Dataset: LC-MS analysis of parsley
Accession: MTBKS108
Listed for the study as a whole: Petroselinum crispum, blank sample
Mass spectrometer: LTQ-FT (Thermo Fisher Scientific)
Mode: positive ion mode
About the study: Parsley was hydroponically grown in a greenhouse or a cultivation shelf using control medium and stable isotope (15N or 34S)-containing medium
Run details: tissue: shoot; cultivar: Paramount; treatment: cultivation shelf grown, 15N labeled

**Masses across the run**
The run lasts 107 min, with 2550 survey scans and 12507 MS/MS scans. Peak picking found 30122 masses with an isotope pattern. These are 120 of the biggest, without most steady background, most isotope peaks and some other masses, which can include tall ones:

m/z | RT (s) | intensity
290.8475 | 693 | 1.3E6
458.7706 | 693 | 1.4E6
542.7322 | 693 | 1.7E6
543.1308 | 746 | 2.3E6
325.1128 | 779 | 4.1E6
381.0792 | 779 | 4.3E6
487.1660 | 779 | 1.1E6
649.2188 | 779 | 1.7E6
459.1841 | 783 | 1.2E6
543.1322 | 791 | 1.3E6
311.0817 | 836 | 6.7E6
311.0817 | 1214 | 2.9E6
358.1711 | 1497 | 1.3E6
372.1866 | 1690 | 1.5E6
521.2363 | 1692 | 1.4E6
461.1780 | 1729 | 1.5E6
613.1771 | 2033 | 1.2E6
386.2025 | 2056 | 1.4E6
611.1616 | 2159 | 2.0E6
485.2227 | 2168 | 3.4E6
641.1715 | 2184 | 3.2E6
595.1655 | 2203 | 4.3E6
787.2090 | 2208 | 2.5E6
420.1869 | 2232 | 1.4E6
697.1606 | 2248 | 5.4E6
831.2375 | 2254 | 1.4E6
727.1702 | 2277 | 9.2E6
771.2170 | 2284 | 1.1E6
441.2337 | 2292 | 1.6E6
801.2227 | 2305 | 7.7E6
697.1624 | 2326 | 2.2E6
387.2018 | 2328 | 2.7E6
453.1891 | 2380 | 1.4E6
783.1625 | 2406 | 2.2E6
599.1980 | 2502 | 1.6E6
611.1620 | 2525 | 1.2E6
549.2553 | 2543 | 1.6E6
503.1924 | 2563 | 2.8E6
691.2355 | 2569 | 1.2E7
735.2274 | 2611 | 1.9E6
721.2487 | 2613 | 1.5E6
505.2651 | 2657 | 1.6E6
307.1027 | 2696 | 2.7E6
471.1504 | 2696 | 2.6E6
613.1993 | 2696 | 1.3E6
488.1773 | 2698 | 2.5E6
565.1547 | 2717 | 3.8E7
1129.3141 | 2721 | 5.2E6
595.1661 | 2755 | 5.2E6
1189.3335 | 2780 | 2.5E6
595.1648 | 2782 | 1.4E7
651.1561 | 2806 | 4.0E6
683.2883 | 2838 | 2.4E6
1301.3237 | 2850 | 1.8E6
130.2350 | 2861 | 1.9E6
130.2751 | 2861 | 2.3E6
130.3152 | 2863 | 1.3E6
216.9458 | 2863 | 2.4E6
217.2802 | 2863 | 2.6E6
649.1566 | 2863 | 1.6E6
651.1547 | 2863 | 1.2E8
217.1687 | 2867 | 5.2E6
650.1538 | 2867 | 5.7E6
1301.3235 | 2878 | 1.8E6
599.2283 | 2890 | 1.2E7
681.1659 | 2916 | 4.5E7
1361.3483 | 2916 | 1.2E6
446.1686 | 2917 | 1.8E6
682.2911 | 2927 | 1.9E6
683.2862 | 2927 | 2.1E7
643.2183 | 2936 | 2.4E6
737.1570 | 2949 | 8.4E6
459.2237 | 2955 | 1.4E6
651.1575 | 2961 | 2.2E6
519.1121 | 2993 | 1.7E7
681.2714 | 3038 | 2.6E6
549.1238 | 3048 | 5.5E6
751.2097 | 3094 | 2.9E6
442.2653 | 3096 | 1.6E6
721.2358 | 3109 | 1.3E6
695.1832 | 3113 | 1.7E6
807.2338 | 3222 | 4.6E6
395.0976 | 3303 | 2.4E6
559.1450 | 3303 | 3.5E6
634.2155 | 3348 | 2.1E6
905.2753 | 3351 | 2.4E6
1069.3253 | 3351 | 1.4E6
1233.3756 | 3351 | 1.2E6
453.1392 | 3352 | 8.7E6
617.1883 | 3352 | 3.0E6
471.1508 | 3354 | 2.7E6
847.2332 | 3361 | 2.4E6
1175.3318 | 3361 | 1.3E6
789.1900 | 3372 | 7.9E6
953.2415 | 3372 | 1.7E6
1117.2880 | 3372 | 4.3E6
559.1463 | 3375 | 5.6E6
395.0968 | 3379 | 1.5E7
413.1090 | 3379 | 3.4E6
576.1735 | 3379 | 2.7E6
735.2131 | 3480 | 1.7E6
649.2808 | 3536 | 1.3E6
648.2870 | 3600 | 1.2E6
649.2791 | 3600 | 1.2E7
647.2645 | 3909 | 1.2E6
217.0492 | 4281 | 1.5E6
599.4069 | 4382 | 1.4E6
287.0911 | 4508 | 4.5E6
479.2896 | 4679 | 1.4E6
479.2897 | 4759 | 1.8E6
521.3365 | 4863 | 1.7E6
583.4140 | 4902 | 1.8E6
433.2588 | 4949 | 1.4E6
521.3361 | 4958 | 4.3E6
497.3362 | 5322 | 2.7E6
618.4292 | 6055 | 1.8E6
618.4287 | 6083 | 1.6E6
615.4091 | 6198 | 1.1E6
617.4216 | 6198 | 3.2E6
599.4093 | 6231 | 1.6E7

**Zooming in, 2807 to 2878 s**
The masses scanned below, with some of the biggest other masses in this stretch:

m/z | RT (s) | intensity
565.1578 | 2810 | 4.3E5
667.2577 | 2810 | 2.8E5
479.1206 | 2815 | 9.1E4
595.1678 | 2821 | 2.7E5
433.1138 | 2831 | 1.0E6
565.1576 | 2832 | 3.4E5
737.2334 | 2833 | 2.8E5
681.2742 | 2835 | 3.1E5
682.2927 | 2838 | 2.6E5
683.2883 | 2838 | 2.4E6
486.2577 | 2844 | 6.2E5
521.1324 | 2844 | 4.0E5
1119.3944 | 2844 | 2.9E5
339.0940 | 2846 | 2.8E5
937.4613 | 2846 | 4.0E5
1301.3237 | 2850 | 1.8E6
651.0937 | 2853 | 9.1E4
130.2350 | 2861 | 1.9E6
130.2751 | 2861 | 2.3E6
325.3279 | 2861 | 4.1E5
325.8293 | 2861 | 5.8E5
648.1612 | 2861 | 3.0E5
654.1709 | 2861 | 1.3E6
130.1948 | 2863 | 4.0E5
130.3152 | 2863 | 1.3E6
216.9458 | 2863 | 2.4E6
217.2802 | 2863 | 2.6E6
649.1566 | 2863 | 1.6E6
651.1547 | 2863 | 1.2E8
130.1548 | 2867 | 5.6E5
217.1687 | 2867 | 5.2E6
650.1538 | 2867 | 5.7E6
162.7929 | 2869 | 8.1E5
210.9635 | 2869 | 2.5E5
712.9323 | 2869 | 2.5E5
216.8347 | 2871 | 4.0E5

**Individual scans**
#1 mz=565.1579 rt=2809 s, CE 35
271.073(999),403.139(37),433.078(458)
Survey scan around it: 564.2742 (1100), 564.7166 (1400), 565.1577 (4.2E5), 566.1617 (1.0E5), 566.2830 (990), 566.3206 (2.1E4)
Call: Best ion formula, uncertain: C26H29O14+. This scan alone may not settle the call.

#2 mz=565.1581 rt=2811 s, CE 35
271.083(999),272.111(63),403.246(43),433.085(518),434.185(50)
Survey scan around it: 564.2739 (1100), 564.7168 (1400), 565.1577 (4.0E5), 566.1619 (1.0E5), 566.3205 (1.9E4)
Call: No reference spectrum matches. Candidate ion formulas, none certain: C30H26N2NaO8+ 0.23.

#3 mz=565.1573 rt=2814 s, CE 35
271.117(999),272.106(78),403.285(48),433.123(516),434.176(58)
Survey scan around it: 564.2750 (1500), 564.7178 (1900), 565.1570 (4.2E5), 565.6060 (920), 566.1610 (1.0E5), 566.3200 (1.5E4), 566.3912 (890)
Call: Best ion formula, uncertain: C26H29O14+. This scan alone may not settle the call.
Ranked candidates: Apiin, O=c1cc(-c2ccc(O)cc2)oc2cc(OC3OC(CO)C(O)C(O)C3OC3OCC(O)(CO)C3O)cc(O)c12 as [M+H]+ 0.19 | Pelargonidin 3-lathyroside, OCC1OC(Oc2cc3c(O)cc(O)cc3[o+]c2-c2ccc(O)cc2)C(OC2OCC(O)C(O)C2O)C(O)C1O as [M]+ 0.04 | something else 0.77
Assigned peaks: 271.117: C13H19O6+

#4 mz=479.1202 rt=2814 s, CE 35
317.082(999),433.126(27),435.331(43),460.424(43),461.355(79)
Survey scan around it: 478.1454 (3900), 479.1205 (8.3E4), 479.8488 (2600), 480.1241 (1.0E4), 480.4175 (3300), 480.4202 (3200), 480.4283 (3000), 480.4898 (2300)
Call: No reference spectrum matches. Candidate ion formulas, none certain: C22H23O12+ 0.10.

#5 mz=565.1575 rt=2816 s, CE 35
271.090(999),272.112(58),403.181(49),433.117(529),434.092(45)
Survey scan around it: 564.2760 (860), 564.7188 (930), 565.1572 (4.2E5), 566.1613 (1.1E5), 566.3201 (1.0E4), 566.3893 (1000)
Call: Best ion formula, uncertain: C26H29O14+. This scan alone may not settle the call. Much of the strong signal is not assigned to this ion.

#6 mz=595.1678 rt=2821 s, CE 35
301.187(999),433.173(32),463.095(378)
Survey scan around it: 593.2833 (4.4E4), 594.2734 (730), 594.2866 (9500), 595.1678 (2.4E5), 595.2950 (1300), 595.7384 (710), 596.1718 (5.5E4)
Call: Composition C27H31O15+; not identified further. This scan alone may not settle the call. Much of the strong signal is not assigned to this ion.

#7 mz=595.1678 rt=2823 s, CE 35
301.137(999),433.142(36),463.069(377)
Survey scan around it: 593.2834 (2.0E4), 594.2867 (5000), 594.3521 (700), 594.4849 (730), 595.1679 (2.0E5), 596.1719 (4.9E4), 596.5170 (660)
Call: Composition C27H31O15+; not identified further. This scan alone may not settle the call. Much of the strong signal is not assigned to this ion.

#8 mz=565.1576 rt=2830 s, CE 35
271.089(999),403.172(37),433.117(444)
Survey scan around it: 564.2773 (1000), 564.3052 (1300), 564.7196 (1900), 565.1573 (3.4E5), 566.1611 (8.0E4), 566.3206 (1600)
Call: Best ion formula, uncertain: C26H29O14+. This scan alone may not settle the call. Much of the strong signal is not assigned to this ion.

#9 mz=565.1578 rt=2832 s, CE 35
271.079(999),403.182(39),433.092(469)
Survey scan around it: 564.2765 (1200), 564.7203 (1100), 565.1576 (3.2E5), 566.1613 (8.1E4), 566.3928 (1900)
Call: Best ion formula, uncertain: C26H29O14+. This scan alone may not settle the call.

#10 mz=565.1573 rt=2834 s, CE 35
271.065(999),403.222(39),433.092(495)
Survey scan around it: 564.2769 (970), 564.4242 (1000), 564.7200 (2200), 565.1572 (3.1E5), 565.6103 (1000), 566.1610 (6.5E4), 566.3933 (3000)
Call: Best ion formula, uncertain: C26H29O14+. This scan alone may not settle the call.
Ranked candidates: Apiin, O=c1cc(-c2ccc(O)cc2)oc2cc(OC3OC(CO)C(O)C(O)C3OC3OCC(O)(CO)C3O)cc(O)c12 as [M+H]+ 0.21 | Pelargonidin 3-lathyroside, OCC1OC(Oc2cc3c(O)cc(O)cc3[o+]c2-c2ccc(O)cc2)C(OC2OCC(O)C(O)C2O)C(O)C1O as [M]+ 0.04 | something else 0.75
Assigned peaks: 271.065: C8H15O10+ | 433.092: C24H17O8+

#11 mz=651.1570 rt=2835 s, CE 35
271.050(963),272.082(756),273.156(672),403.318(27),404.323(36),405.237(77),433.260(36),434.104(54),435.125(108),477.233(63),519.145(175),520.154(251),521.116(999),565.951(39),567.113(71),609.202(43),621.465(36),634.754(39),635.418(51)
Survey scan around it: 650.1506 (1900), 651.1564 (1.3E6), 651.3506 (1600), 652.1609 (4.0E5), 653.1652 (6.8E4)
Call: Best ion formula, uncertain: C29H31O17+. This scan alone may not settle the call.

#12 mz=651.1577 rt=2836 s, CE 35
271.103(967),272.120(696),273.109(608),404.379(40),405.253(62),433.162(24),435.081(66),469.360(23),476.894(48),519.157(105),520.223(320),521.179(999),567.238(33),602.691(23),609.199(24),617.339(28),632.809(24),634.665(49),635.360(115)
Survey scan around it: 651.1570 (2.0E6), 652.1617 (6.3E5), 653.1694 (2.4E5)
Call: Best ion formula, uncertain: C29H31O17+. This scan alone may not settle the call. Much of the strong signal is not assigned to this ion.

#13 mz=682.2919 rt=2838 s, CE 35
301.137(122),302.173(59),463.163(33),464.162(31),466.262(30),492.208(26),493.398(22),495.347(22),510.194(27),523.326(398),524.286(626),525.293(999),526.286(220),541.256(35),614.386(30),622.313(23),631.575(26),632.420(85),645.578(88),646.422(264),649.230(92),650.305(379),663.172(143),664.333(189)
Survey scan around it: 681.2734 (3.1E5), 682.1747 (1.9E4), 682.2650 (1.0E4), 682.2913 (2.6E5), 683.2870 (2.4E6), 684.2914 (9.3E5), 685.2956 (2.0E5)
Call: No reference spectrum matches. Candidate ion formulas, none certain: C30H52NO12S2+ 0.23.

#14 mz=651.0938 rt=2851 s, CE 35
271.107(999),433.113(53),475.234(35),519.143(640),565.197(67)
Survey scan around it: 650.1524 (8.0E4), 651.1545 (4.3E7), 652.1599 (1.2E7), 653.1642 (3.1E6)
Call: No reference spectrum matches. Candidate ion formulas, none certain: C20H29KN4O16P+ 0.56. The first would be C20H29N4O16P as [M+K]+. The spectrum may be mixed.

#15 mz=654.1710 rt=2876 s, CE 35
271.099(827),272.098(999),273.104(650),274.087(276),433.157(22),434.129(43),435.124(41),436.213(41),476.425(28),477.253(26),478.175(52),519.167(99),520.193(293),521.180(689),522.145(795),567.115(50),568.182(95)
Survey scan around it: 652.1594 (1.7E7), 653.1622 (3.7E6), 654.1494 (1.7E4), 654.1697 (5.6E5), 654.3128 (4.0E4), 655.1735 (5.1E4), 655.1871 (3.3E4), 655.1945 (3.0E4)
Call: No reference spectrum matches. Candidate ion formulas, none certain: C32H33NO12P+ 0.19.

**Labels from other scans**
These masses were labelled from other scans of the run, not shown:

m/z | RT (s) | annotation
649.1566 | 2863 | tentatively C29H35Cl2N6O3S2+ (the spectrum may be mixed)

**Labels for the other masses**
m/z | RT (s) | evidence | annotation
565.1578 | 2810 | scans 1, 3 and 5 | tentatively C26H29O14+
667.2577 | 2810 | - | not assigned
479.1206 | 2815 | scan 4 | not assigned
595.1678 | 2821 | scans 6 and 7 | probably C27H31O15+ (the spectrum may be mixed)
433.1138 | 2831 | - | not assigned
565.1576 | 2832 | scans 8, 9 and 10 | tentatively C26H29O14+ (the spectrum may be mixed)
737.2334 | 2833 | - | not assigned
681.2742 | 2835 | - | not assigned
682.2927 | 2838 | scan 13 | not assigned
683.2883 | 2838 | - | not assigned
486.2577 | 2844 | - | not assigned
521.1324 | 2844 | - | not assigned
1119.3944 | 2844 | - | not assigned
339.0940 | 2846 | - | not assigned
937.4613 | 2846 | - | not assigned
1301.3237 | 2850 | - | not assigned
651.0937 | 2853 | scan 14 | not assigned
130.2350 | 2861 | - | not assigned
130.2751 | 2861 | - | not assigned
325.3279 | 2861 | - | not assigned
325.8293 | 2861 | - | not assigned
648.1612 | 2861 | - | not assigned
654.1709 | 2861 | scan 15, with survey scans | probably an isotope peak of 651.1547
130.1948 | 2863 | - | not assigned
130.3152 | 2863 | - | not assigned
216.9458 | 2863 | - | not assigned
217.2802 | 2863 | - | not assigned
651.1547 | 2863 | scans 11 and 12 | tentatively C29H31O17+
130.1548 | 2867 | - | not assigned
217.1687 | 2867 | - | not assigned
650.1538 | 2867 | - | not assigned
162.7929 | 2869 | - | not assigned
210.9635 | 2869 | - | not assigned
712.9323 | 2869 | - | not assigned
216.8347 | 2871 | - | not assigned